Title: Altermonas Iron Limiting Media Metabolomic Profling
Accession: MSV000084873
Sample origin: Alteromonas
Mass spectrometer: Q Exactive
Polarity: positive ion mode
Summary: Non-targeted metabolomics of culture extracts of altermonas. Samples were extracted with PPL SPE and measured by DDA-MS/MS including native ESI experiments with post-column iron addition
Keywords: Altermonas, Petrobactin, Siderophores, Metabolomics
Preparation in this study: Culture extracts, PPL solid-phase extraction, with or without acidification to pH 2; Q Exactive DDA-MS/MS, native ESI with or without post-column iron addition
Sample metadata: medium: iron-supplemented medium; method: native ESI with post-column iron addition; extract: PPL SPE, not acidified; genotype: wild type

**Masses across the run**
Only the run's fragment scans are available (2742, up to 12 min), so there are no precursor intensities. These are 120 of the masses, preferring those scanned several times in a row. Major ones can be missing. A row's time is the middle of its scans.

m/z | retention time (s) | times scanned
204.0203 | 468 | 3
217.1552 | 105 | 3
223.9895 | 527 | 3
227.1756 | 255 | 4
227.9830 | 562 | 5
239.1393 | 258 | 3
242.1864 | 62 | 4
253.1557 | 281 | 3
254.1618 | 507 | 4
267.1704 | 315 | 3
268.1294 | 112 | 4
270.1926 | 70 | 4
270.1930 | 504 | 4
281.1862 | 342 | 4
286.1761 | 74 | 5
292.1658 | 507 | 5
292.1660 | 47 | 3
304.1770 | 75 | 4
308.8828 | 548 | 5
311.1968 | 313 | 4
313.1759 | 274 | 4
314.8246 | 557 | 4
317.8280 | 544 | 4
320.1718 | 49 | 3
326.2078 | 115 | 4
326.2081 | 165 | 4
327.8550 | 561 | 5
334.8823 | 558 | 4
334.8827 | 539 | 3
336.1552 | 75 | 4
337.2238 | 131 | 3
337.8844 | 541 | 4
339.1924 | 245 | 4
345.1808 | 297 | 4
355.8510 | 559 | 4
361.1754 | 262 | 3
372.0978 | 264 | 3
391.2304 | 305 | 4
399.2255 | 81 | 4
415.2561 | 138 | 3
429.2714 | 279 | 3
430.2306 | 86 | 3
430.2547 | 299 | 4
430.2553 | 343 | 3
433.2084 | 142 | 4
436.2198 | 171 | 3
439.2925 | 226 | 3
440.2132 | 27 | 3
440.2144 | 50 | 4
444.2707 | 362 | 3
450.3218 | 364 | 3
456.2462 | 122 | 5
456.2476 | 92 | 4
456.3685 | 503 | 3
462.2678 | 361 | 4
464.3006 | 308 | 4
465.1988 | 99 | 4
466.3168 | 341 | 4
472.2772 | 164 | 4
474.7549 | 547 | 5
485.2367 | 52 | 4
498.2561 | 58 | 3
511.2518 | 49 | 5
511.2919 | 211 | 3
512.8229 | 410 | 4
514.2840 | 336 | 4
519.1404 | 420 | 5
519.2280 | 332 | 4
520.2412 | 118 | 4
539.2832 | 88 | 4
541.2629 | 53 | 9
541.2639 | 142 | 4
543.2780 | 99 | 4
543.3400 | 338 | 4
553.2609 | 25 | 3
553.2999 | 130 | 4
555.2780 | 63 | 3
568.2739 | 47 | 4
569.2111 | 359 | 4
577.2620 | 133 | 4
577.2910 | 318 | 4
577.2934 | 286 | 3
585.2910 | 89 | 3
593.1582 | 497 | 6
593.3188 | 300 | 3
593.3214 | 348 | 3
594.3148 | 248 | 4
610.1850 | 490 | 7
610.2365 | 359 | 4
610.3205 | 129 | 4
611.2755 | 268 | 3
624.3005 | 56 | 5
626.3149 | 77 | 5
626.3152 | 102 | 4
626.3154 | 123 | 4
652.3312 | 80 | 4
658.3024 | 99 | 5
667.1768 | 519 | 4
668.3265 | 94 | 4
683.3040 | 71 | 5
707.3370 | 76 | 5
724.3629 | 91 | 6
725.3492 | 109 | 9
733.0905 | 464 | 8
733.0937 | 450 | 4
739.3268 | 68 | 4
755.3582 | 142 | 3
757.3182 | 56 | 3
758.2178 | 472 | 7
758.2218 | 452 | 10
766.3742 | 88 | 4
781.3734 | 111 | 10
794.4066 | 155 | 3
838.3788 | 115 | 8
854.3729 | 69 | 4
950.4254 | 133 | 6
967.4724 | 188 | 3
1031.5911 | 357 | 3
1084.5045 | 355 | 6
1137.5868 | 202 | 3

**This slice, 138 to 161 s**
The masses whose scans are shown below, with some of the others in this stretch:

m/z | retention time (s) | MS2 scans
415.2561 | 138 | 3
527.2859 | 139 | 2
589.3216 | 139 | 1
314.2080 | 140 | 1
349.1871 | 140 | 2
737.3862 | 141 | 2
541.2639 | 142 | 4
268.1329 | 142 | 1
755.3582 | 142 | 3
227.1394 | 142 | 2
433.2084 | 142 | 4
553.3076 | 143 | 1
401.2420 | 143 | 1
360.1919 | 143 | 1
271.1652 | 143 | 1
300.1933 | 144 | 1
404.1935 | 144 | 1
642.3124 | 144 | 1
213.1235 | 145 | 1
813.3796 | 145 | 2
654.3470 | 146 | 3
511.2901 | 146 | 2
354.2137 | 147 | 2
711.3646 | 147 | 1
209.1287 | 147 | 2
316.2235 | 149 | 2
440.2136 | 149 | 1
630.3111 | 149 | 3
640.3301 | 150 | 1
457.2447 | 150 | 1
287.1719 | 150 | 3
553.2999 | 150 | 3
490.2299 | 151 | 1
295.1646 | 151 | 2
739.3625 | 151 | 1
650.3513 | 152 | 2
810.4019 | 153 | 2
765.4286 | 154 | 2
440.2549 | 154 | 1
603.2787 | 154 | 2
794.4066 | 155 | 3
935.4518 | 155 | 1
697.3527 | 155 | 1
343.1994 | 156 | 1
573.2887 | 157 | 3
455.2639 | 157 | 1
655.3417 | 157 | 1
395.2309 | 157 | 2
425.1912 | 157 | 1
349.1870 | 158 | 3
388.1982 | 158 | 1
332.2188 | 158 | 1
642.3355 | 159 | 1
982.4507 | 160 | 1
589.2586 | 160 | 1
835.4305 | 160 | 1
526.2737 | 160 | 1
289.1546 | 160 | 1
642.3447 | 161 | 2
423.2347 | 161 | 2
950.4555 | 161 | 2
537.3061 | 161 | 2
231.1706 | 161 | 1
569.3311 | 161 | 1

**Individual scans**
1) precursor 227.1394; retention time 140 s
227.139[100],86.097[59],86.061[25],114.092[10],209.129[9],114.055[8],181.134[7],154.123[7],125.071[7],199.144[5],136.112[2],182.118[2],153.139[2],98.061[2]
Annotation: Ion formula C11H19N2O3+; adduct and structure open. Confidence 1.00.
Annotated peaks:
- 86.061: C4H8NO+ (C7H11NO2 lost)
- 86.097: C5H12N+ (C6H7NO3 lost)
- 114.055: C5H8NO2+ (C6H11NO lost)
- 114.092: C6H12NO+ (C5H7NO2 lost)
- 125.071: C6H9N2O+ (C5H10O2 lost)
- 136.112: C9H14N+ (C2H5NO3 lost)
- 154.123: C9H16NO+ (C2H3NO2 lost)
- 181.134: C10H17N2O+ (CH2O2 lost)
- 182.118: C10H16NO2+ (CH3NO lost)
- 199.144: C10H19N2O2+ (CO lost)
- 209.129: C11H17N2O2+ (H2O lost)
- 227.139: C11H19N2O3+ (precursor)

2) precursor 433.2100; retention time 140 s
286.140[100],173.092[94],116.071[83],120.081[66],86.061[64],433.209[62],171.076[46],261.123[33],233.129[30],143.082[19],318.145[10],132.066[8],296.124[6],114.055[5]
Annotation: Ion C21H29N4O6+, likely [M+H]+ of C21H28N4O6; structure open. Confidence 1.00.
Annotated peaks:
- 86.061: C4H8NO+
- 114.055: C5H8NO2+
- 116.071: C5H10NO2+
- 120.081: C8H10N+
- 132.066: C5H10NO3+
- 143.082: C6H11N2O2+
- 171.076: C7H11N2O3+
- 173.092: C7H13N2O3+
- 233.129: C13H17N2O2+
- 261.123: C14H17N2O3+ (C7H12N2O3 lost)
- 286.140: C12H20N3O5+ (C9H9NO lost)
- 296.124: C13H18N3O5+ (C8H11NO lost)
- 318.145: C16H20N3O4+ (C5H9NO2 lost)
- 433.209: C21H29N4O6+ (precursor)
Possible structures for C21H28N4O6 [M+H]+ (probability):
- NC(Cc1ccccc1)C(=O)N1CC(O)CC1C(=O)NCC(=O)N1CCCC1C(=O)O (in silico) 22%
- something else 78%

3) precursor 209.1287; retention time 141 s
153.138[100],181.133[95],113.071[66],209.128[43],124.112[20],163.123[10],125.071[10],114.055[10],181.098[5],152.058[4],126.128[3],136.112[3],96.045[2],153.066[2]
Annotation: Ion formula C11H17N2O2+; adduct and structure open. Confidence 0.94.
Annotated peaks:
- 113.071: C5H9N2O+ (C6H8O lost)
- 114.055: C5H8NO2+ (C6H9N lost)
- 124.112: C8H14N+ (C3H3NO2 lost)
- 125.071: C6H9N2O+ (C5H8O lost)
- 153.138: C9H17N2+ (C2O2 lost)
- 163.123: C10H15N2+ (CH2O2 lost)
- 181.098: C9H13N2O2+ (C2H4 lost)
- 181.133: C10H17N2O+ (CO lost)
- 209.128: C11H17N2O2+ (precursor)

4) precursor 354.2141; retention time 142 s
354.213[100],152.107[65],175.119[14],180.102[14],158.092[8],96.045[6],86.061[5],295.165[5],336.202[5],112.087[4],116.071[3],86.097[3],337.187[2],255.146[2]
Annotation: Ion C16H28N5O4+, likely [M+H]+ of C16H27N5O4; structure open. Confidence 0.95.
Annotated peaks:
- 86.061: C4H8NO+
- 86.097: C5H12N+
- 96.045: C5H6NO+
- 112.087: C5H10N3+
- 116.071: C5H10NO2+
- 152.107: C9H14NO+
- 158.092: C6H12N3O2+ (C10H16N2O2 lost)
- 175.119: C6H15N4O2+ (C10H13NO2 lost)
- 180.102: C10H14NO2+ (C6H14N4O2 lost)
- 295.165: C15H23N2O4+ (CH5N3 lost)
- 336.202: C16H26N5O3+ (H2O lost)
- 354.213: C16H28N5O4+ (precursor)

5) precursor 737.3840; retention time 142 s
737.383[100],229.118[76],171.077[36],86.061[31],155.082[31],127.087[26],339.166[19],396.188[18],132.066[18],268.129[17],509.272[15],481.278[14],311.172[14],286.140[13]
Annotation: By mass alone: 171.077 C7H11N2O3+, 155.082 C7H11N2O2+, 132.066 C5H10NO3+, 127.087 C6H11N2O+, 86.061 C4H8NO+.

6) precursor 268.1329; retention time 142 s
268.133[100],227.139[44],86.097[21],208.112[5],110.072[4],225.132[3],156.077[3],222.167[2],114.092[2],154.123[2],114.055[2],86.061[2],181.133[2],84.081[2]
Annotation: Precursor loses C2H4O2 to 208.112. By mass alone: 154.123 C9H16NO+, 114.092 C6H12NO+, 110.072 C5H8N3+, 86.097 C5H12N+. Often a marker: 86.097 (leucine or isoleucine immonium); isomers are possible.

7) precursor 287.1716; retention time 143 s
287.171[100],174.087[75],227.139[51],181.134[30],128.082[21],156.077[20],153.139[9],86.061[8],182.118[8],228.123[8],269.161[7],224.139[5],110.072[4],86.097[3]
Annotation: Ion C12H23N4O4+, likely [M+H]+ of C12H22N4O4; structure open. Confidence 0.98.
Annotated peaks:
- 86.061: C4H8NO+
- 86.097: C5H12N+
- 110.072: C5H8N3+ (C7H15NO4 lost)
- 128.082: C5H10N3O+ (C7H13NO3 lost)
- 153.139: C9H17N2+ (C3H6N2O4 lost)
- 156.077: C6H10N3O2+ (C6H13NO2 lost)
- 174.087: C6H12N3O3+ (C6H11NO lost)
- 181.134: C10H17N2O+ (C2H6N2O3 lost)
- 182.118: C10H16NO2+ (C2H7N3O2 lost)
- 224.139: C11H18N3O2+ (CH5NO2 lost)
- 227.139: C11H19N2O3+ (CH4N2O lost)
- 228.123: C11H18NO4+ (CH5N3 lost)
- 269.161: C12H21N4O3+ (H2O lost)
- 287.171: C12H23N4O4+ (precursor)

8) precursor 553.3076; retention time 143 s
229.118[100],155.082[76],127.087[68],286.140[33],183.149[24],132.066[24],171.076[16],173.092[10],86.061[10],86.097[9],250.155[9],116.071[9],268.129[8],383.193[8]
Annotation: By mass alone: 173.092 C7H13N2O3+, 171.076 C7H11N2O3+, 155.082 C7H11N2O2+, 132.066 C5H10NO3+, 127.087 C6H11N2O+, 116.071 C5H10NO2+, 86.097 C5H12N+, 86.061 C4H8NO+.

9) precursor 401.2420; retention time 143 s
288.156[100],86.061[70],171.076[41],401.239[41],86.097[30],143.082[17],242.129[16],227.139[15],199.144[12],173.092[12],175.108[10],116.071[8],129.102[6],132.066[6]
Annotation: Ion C18H33N4O6+, likely [M+H]+ of C18H32N4O6; structure open. Confidence 0.96.
Annotated peaks:
- 86.061: C4H8NO+
- 86.097: C5H12N+
- 116.071: C5H10NO2+
- 129.102: C6H13N2O+
- 132.066: C5H10NO3+
- 143.082: C6H11N2O2+
- 171.076: C7H11N2O3+
- 173.092: C7H13N2O3+
- 175.108: C7H15N2O3+
- 199.144: C10H19N2O2+
- 227.139: C11H19N2O3+ (C7H14N2O3 lost)
- 288.156: C12H22N3O5+ (C6H11NO lost)
- 401.239: C18H33N4O6+ (precursor)

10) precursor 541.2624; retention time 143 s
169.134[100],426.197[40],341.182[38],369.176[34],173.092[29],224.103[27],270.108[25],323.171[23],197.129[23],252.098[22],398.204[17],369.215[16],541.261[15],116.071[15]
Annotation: Ion C23H37N6O9+, likely [M+H]+ of C23H36N6O9; structure open. Confidence 0.99.
Annotated peaks:
- 116.071: C5H10NO2+
- 169.134: C9H17N2O+
- 173.092: C7H13N2O3+
- 197.129: C10H17N2O2+
- 224.103: C10H14N3O3+
- 252.098: C11H14N3O4+
- 270.108: C11H16N3O5+
- 369.176: C16H25N4O6+ (C7H12N2O3 lost)
- 398.204: C17H28N5O6+ (C6H9NO3 lost)
- 426.197: C18H28N5O7+ (C5H9NO2 lost)
- 541.261: C23H37N6O9+ (precursor)

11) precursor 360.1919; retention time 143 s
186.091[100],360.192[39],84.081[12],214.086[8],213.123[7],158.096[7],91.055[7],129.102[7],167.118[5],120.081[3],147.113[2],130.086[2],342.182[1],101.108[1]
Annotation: Ion formula probably C19H26N3O4+. Confidence 0.51.
Annotated peaks:
- 84.081: C5H10N+
- 91.055: C7H7+
- 129.102: C6H13N2O+
- 158.096: C11H12N+
- 167.118: C9H15N2O+ (C10H11NO3 lost)
- 186.091: C12H12NO+ (C7H14N2O3 lost)
- 213.123: C10H17N2O3+ (C9H9NO lost)
- 214.086: C13H12NO2+ (C6H14N2O2 lost)
- 360.192: C19H26N3O4+ (precursor)

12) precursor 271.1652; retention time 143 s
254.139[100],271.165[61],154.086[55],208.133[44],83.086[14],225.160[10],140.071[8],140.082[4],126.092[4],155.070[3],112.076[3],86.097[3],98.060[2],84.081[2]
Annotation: Ion C13H23N2O4+, likely [M+H]+ of C13H22N2O4; structure open. Confidence 0.76.
Annotated peaks:
- 83.086: C6H11+ (C7H12N2O4 lost)
- 126.092: C7H12NO+ (C6H11NO3 lost)
- 140.071: C7H10NO2+ (C6H13NO2 lost)
- 154.086: C8H12NO2+ (C5H11NO2 lost)
- 208.133: C12H18NO2+ (CH5NO2 lost)
- 225.160: C12H21N2O2+ (CH2O2 lost)
- 254.139: C13H20NO4+ (NH3 lost)
- 271.165: C13H23N2O4+ (precursor)

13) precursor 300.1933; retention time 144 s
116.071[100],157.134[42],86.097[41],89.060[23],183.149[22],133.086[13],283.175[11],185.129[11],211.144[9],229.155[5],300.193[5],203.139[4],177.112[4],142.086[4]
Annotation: Ion C14H26N3O4+, likely [M+H]+ of C14H25N3O4; structure open. Confidence 0.96.
Annotated peaks:
- 86.097: C5H12N+
- 116.071: C5H10NO2+ (C9H16N2O2 lost)
- 157.134: C8H17N2O+ (C6H9NO3 lost)
- 183.149: C10H19N2O+ (C4H7NO3 lost)
- 185.129: C9H17N2O2+ (C5H9NO2 lost)
- 203.139: C9H19N2O3+ (C5H7NO lost)
- 211.144: C11H19N2O2+ (C3H7NO2 lost)
- 229.155: C11H21N2O3+ (C3H5NO lost)
- 300.193: C14H26N3O4+ (precursor)

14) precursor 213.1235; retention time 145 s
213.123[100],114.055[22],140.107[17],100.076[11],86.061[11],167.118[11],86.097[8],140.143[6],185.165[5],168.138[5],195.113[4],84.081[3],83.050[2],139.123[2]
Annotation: Ion formula C10H17N2O3+; adduct and structure open. Confidence 1.00.
Annotated peaks:
- 83.050: C5H7O+ (C5H10N2O2 lost)
- 84.081: C5H10N+ (C5H7NO3 lost)
- 86.061: C4H8NO+ (C6H9NO2 lost)
- 86.097: C5H12N+ (C5H5NO3 lost)
- 100.076: C5H10NO+ (C5H7NO2 lost)
- 114.055: C5H8NO2+ (C5H9NO lost)
- 139.123: C8H15N2+ (C2H2O3 lost)
- 140.107: C8H14NO+ (C2H3NO2 lost)
- 167.118: C9H15N2O+ (CH2O2 lost)
- 195.113: C10H15N2O2+ (H2O lost)
- 213.123: C10H17N2O3+ (precursor)
Possible structures for C10H16N2O3 [M+H]+ (probability):
- CC(C)C1NC(=O)C2CC(O)CN2C1=O 18%
- CC(C)C1NC(=O)C2C(O)CCN2C1=O 9%
- staphyloamide B, CC(C)C1NC(=O)C2(O)CCCN2C1=O 5%
- CC(C)C1N=C(O)C2CCC(O)N2C1=O (in silico) 4%
- something else 64%

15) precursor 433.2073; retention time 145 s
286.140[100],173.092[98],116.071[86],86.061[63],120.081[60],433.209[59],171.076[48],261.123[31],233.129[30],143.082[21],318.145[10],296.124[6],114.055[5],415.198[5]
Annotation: Ion C21H29N4O6+, likely [M+H]+ of C21H28N4O6; structure open. Confidence 1.00.
Annotated peaks:
- 86.061: C4H8NO+
- 114.055: C5H8NO2+
- 116.071: C5H10NO2+
- 120.081: C8H10N+
- 143.082: C6H11N2O2+
- 171.076: C7H11N2O3+
- 173.092: C7H13N2O3+
- 233.129: C13H17N2O2+
- 261.123: C14H17N2O3+ (C7H12N2O3 lost)
- 286.140: C12H20N3O5+ (C9H9NO lost)
- 296.124: C13H18N3O5+ (C8H11NO lost)
- 318.145: C16H20N3O4+ (C5H9NO2 lost)
- 415.198: C21H27N4O5+ (H2O lost)
- 433.209: C21H29N4O6+ (precursor)
Possible structures for C21H28N4O6 [M+H]+ (probability):
- NC(Cc1ccccc1)C(=O)N1CC(O)CC1C(=O)NCC(=O)N1CCCC1C(=O)O (in silico) 22%
- something else 78%

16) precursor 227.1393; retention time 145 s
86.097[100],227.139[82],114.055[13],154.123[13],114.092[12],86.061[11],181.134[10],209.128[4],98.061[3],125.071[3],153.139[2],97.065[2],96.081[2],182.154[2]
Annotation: Ion formula C11H19N2O3+; adduct and structure open. Confidence 1.00.
Annotated peaks:
- 86.061: C4H8NO+ (C7H11NO2 lost)
- 86.097: C5H12N+ (C6H7NO3 lost)
- 114.055: C5H8NO2+ (C6H11NO lost)
- 114.092: C6H12NO+ (C5H7NO2 lost)
- 154.123: C9H16NO+ (C2H3NO2 lost)
- 181.134: C10H17N2O+ (CH2O2 lost)
- 227.139: C11H19N2O3+ (precursor)

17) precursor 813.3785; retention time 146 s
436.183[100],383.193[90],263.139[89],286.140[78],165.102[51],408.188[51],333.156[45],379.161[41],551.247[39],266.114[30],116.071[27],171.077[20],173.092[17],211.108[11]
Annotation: Ion C38H53N8O12+, likely [M+H]+ of C38H52N8O12; structure open. Confidence 0.81.
Annotated peaks:
- 116.071: C5H10NO2+
- 165.102: C9H13N2O+
- 171.077: C7H11N2O3+
- 173.092: C7H13N2O3+
- 211.108: C10H15N2O3+
- 263.139: C14H19N2O3+
- 266.114: C12H16N3O4+
- 286.140: C12H20N3O5+
- 551.247: C24H35N6O9+

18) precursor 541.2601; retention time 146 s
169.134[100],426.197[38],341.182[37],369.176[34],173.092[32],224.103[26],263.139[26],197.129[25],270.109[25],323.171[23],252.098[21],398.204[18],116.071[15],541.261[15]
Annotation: Ion C23H37N6O9+, likely [M+H]+ of C23H36N6O9; structure open. Confidence 0.99. Likely class: Polypeptides.
Annotated peaks:
- 116.071: C5H10NO2+
- 169.134: C9H17N2O+
- 173.092: C7H13N2O3+
- 197.129: C10H17N2O2+
- 224.103: C10H14N3O3+
- 252.098: C11H14N3O4+
- 263.139: C14H19N2O3+
- 270.109: C11H16N3O5+
- 369.176: C16H25N4O6+ (C7H12N2O3 lost)
- 398.204: C17H28N5O6+ (C6H9NO3 lost)
- 426.197: C18H28N5O7+ (C5H9NO2 lost)
- 541.261: C23H37N6O9+ (precursor)

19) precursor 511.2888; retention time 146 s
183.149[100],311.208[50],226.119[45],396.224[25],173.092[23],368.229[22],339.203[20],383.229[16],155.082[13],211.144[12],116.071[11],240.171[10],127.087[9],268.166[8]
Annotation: Ion C23H39N6O7+, likely [M+H]+ of C23H38N6O7; structure open. Confidence 0.93. Likely class: Polypeptides.
Annotated peaks:
- 116.071: C5H10NO2+
- 127.087: C6H11N2O+
- 155.082: C7H11N2O2+
- 173.092: C7H13N2O3+
- 183.149: C10H19N2O+
- 211.144: C11H19N2O2+
- 226.119: C10H16N3O3+
- 240.171: C12H22N3O2+
- 268.166: C13H22N3O3+
- 339.203: C16H27N4O4+ (C7H12N2O3 lost)
- 368.229: C17H30N5O4+ (C6H9NO3 lost)
- 383.229: C18H31N4O5+ (C5H8N2O2 lost)
- 396.224: C18H30N5O5+ (C5H9NO2 lost)

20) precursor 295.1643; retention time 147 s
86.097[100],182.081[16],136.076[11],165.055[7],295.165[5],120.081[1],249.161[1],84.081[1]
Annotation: Tentatively H-Leu-Tyr-OH, CC(C)CC(N)C(=O)NC(Cc1ccc(O)cc1)C(=O)O or a related isomer (C15H22N2O4, [M+H]+). Confidence 0.65.
Annotated peaks:
- 86.097: C5H12N+
- 136.076: C8H10NO+ (C7H13NO3 lost)
- 165.055: C9H9O3+ (C6H14N2O lost)
- 182.081: C9H12NO3+ (C6H11NO lost)
- 295.165: C15H23N2O4+ (precursor)

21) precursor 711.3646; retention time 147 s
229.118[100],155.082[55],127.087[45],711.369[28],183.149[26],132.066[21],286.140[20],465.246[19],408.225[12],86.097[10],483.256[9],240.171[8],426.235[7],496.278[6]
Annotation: Ion formula probably C31H51N8O11+. A better scan would help confirm this. Confidence 0.53.
Annotated peaks:
- 86.097: C5H12N+
- 127.087: C6H11N2O+
- 132.066: C5H10NO3+
- 155.082: C7H11N2O2+
- 183.149: C10H19N2O+
- 229.118: C10H17N2O4+
- 240.171: C12H22N3O2+
- 286.140: C12H20N3O5+
- 408.225: C19H30N5O5+
- 496.278: C23H38N5O7+
- 711.369: C31H51N8O11+ (precursor)

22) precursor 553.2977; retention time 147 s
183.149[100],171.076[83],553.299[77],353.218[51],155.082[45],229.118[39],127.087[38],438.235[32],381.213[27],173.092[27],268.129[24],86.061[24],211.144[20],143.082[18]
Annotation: Ion C25H41N6O8+, likely [M+H]+ of C25H40N6O8; structure open. Confidence 0.92.
Annotated peaks:
- 86.061: C4H8NO+
- 127.087: C6H11N2O+
- 143.082: C6H11N2O2+
- 155.082: C7H11N2O2+
- 171.076: C7H11N2O3+
- 173.092: C7H13N2O3+
- 183.149: C10H19N2O+
- 211.144: C11H19N2O2+
- 229.118: C10H17N2O4+
- 268.129: C12H18N3O4+
- 381.213: C18H29N4O5+ (C7H12N2O3 lost)
- 438.235: C20H32N5O6+ (C5H9NO2 lost)
- 553.299: C25H41N6O8+ (precursor)

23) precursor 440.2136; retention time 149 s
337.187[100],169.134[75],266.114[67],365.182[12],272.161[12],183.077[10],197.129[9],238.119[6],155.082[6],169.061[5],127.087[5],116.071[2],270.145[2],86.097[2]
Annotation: Ion C19H30N5O7+, likely [M+H]+ of C19H29N5O7; structure open. Confidence 0.97.
Annotated peaks:
- 127.087: C6H11N2O+
- 155.082: C7H11N2O2+
- 169.061: C7H9N2O3+
- 169.134: C9H17N2O+
- 183.077: C8H11N2O3+
- 197.129: C10H17N2O2+
- 238.119: C11H16N3O3+
- 266.114: C12H16N3O4+ (C7H14N2O3 lost)
- 272.161: C12H22N3O4+ (C7H8N2O3 lost)
- 337.187: C16H25N4O4+ (C3H5NO3 lost)
- 365.182: C17H25N4O5+ (C2H5NO2 lost)
Possible structures for C19H29N5O7 [M+H]+ (probability):
- CC(C)C(NC(=O)C1CCCN1C(=O)CNC(=O)C1CCC(=O)N1)C(=O)NCC(=O)O (in silico) 22%
- something else 78%

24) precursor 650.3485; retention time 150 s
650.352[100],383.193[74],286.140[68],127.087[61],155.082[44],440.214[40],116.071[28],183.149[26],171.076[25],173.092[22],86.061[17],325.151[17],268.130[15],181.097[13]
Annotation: By mass alone: 173.092 C7H13N2O3+, 171.076 C7H11N2O3+, 155.082 C7H11N2O2+, 127.087 C6H11N2O+, 116.071 C5H10NO2+, 86.061 C4H8NO+.

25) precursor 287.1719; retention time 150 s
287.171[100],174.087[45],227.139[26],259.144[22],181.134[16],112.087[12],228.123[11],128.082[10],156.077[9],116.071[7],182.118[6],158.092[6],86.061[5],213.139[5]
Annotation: Ion C12H23N4O4+, likely [M+H]+ of C12H22N4O4; structure open. Confidence 0.93. Likely class: Carboxylic acids and derivatives.
Annotated peaks:
- 86.061: C4H8NO+
- 112.087: C5H10N3+ (C7H13NO4 lost)
- 116.071: C5H10NO2+ (C7H13N3O2 lost)
- 128.082: C5H10N3O+ (C7H13NO3 lost)
- 156.077: C6H10N3O2+ (C6H13NO2 lost)
- 158.092: C6H12N3O2+ (C6H11NO2 lost)
- 174.087: C6H12N3O3+ (C6H11NO lost)
- 181.134: C10H17N2O+ (C2H6N2O3 lost)
- 182.118: C10H16NO2+ (C2H7N3O2 lost)
- 227.139: C11H19N2O3+ (CH4N2O lost)
- 228.123: C11H18NO4+ (CH5N3 lost)
- 287.171: C12H23N4O4+ (precursor)

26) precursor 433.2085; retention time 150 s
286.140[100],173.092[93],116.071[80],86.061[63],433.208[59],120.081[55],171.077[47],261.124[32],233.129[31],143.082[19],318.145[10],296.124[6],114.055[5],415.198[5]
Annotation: Ion C21H29N4O6+, likely [M+H]+ of C21H28N4O6; structure open. Confidence 1.00.
Annotated peaks:
- 86.061: C4H8NO+
- 114.055: C5H8NO2+
- 116.071: C5H10NO2+
- 120.081: C8H10N+
- 143.082: C6H11N2O2+
- 171.077: C7H11N2O3+
- 173.092: C7H13N2O3+
- 233.129: C13H17N2O2+
- 261.124: C14H17N2O3+ (C7H12N2O3 lost)
- 286.140: C12H20N3O5+ (C9H9NO lost)
- 296.124: C13H18N3O5+ (C8H11NO lost)
- 318.145: C16H20N3O4+ (C5H9NO2 lost)
- 415.198: C21H27N4O5+ (H2O lost)
- 433.208: C21H29N4O6+ (precursor)
Possible structures for C21H28N4O6 [M+H]+ (probability):
- NC(Cc1ccccc1)C(=O)N1CC(O)CC1C(=O)NCC(=O)N1CCCC1C(=O)O (in silico) 22%
- something else 78%

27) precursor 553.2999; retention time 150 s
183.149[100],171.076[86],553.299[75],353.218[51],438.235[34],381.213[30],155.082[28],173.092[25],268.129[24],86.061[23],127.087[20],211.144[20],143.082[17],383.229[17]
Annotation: Ion C25H41N6O8+, likely [M+H]+ of C25H40N6O8; structure open. Confidence 0.92.
Annotated peaks:
- 86.061: C4H8NO+
- 127.087: C6H11N2O+
- 143.082: C6H11N2O2+
- 155.082: C7H11N2O2+
- 171.076: C7H11N2O3+
- 173.092: C7H13N2O3+
- 183.149: C10H19N2O+
- 211.144: C11H19N2O2+
- 268.129: C12H18N3O4+
- 381.213: C18H29N4O5+ (C7H12N2O3 lost)
- 383.229: C18H31N4O5+ (C7H10N2O3 lost)
- 438.235: C20H32N5O6+ (C5H9NO2 lost)
- 553.299: C25H41N6O8+ (precursor)

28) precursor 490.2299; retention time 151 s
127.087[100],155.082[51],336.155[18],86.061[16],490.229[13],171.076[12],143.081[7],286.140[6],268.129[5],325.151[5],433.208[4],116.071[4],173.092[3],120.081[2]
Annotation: Ion C23H32N5O7+, likely [M+H]+ of C23H31N5O7; structure open. Confidence 0.96.
Annotated peaks:
- 86.061: C4H8NO+
- 127.087: C6H11N2O+
- 143.081: C6H11N2O2+
- 155.082: C7H11N2O2+
- 171.076: C7H11N2O3+
- 268.129: C12H18N3O4+
- 286.140: C12H20N3O5+
- 325.151: C14H21N4O5+ (C9H11NO2 lost)
- 336.155: C16H22N3O5+ (C7H10N2O2 lost)
- 433.208: C21H29N4O6+ (C2H3NO lost)
- 490.229: C23H32N5O7+ (precursor)
Possible structures for C23H31N5O7 [M+H]+ (probability):
- Gly-Phe-Hyp-Gly-Pro, NCC(=O)NC(Cc1ccccc1)C(=O)N1CC(O)CC1C(=O)NCC(=O)N1CCCC1C(=O)O 49%
- NCC(=O)N1CCCC1C(=O)N1CC(O)CC1C(=O)NCC(=O)NC(Cc1ccccc1)C(=O)O (in silico) 6%
- something else 45%

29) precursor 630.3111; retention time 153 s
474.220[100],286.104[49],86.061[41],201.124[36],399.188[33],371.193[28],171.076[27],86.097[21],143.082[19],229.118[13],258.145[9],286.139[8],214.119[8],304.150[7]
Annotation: Ion C26H44N7O11+, likely [M+H]+ of C26H43N7O11; structure open. Confidence 0.95.
Annotated peaks:
- 86.061: C4H8NO+
- 86.097: C5H12N+
- 143.082: C6H11N2O2+
- 171.076: C7H11N2O3+
- 201.124: C9H17N2O3+
- 214.119: C9H16N3O3+
- 229.118: C10H17N2O4+
- 258.145: C11H20N3O4+
- 304.150: C12H22N3O6+
- 474.220: C19H32N5O9+ (C7H12N2O2 lost)

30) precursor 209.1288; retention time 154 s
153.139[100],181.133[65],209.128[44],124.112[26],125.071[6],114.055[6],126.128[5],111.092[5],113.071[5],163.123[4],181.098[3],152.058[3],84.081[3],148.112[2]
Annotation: Ion formula C11H17N2O2+; adduct and structure open. Confidence 0.94.
Annotated peaks:
- 111.092: C6H11N2+ (C5H6O2 lost)
- 113.071: C5H9N2O+ (C6H8O lost)
- 114.055: C5H8NO2+ (C6H9N lost)
- 124.112: C8H14N+ (C3H3NO2 lost)
- 125.071: C6H9N2O+ (C5H8O lost)
- 126.128: C8H16N+ (C3HNO2 lost)
- 153.139: C9H17N2+ (C2O2 lost)
- 163.123: C10H15N2+ (CH2O2 lost)
- 181.133: C10H17N2O+ (CO lost)
- 209.128: C11H17N2O2+ (precursor)

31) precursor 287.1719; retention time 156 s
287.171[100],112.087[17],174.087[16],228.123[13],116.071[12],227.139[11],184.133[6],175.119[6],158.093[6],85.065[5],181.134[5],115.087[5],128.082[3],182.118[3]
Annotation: Ion C12H23N4O4+, likely [M+H]+ of C12H22N4O4; structure open. Confidence 0.98.
Annotated peaks:
- 85.065: C5H9O+
- 112.087: C5H10N3+ (C7H13NO4 lost)
- 115.087: C5H11N2O+ (C7H12N2O3 lost)
- 116.071: C5H10NO2+ (C7H13N3O2 lost)
- 128.082: C5H10N3O+ (C7H13NO3 lost)
- 158.093: C6H12N3O2+ (C6H11NO2 lost)
- 174.087: C6H12N3O3+ (C6H11NO lost)
- 175.119: C6H15N4O2+ (C6H8O2 lost)
- 181.134: C10H17N2O+ (C2H6N2O3 lost)
- 182.118: C10H16NO2+ (C2H7N3O2 lost)
- 184.133: C10H18NO2+ (C2H5N3O2 lost)
- 227.139: C11H19N2O3+ (CH4N2O lost)
- 228.123: C11H18NO4+ (CH5N3 lost)
- 287.171: C12H23N4O4+ (precursor)

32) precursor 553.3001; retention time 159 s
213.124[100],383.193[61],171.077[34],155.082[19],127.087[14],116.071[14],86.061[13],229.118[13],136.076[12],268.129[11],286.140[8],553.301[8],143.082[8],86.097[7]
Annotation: Ion C25H41N6O8+, likely [M+H]+ of C25H40N6O8; structure open. A better scan would help confirm this. Confidence 0.71.
Annotated peaks:
- 86.061: C4H8NO+
- 86.097: C5H12N+
- 116.071: C5H10NO2+
- 127.087: C6H11N2O+
- 136.076: C8H10NO+
- 143.082: C6H11N2O2+
- 155.082: C7H11N2O2+
- 171.077: C7H11N2O3+
- 213.124: C10H17N2O3+
- 229.118: C10H17N2O4+
- 268.129: C12H18N3O4+
- 286.140: C12H20N3O5+
- 383.193: C17H27N4O6+ (C8H14N2O2 lost)
- 553.301: C25H41N6O8+ (precursor)

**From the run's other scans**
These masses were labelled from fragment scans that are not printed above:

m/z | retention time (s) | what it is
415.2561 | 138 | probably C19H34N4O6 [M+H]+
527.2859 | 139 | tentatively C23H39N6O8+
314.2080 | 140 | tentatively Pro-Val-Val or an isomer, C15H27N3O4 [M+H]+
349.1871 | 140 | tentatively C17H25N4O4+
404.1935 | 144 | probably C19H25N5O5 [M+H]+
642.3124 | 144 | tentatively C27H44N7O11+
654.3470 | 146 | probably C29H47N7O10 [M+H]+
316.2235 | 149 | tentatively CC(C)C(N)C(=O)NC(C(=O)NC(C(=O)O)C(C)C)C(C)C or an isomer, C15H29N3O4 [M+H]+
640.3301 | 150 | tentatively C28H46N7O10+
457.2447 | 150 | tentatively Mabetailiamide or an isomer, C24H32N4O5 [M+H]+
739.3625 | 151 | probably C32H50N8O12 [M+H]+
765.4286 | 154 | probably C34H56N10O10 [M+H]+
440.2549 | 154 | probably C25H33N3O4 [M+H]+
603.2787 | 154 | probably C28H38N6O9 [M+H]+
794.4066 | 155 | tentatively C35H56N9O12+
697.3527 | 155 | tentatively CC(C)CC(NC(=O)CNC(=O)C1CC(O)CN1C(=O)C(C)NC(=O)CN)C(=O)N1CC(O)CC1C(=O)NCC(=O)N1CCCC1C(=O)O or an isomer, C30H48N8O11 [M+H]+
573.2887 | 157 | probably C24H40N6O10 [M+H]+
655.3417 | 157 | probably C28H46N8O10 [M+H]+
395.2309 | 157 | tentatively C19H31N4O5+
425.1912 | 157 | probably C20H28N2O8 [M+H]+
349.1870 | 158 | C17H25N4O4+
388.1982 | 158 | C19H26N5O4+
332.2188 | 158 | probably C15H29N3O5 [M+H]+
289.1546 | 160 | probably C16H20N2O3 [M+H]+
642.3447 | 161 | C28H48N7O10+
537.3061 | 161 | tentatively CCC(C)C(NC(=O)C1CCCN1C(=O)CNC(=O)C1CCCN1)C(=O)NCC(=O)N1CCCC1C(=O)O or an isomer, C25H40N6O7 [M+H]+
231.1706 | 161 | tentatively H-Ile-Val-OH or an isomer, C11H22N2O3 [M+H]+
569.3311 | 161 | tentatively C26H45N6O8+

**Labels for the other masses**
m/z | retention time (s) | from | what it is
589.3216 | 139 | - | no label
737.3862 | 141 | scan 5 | no label
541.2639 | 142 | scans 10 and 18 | probably C23H36N6O9 [M+H]+
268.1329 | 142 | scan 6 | no label
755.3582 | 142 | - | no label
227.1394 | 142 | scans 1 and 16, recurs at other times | C11H19N2O3+ (perhaps background, or a peak's tail)
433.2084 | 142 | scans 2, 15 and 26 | probably C21H28N4O6 [M+H]+
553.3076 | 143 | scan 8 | no label
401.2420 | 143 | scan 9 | probably C18H32N4O6 [M+H]+
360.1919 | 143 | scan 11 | tentatively C19H26N3O4+
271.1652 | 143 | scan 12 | probably C13H22N2O4 [M+H]+
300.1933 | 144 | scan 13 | probably C14H25N3O4 [M+H]+
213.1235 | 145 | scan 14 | C10H17N2O3+
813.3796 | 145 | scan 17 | probably C38H52N8O12 [M+H]+
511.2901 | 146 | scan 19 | probably C23H38N6O7 [M+H]+
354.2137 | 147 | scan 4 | probably C16H27N5O4 [M+H]+
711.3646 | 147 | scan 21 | tentatively C31H51N8O11+
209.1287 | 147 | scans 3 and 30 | C11H17N2O2+
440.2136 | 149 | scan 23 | probably C19H29N5O7 [M+H]+
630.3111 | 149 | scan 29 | probably C26H43N7O11 [M+H]+
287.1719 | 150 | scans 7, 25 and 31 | probably C12H22N4O4 [M+H]+
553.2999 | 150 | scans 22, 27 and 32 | probably C25H40N6O8 [M+H]+
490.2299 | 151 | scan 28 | probably C23H31N5O7 [M+H]+
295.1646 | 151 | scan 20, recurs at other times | tentatively H-Leu-Tyr-OH or an isomer, C15H22N2O4 [M+H]+ (perhaps background, or a peak's tail)
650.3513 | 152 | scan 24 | no label
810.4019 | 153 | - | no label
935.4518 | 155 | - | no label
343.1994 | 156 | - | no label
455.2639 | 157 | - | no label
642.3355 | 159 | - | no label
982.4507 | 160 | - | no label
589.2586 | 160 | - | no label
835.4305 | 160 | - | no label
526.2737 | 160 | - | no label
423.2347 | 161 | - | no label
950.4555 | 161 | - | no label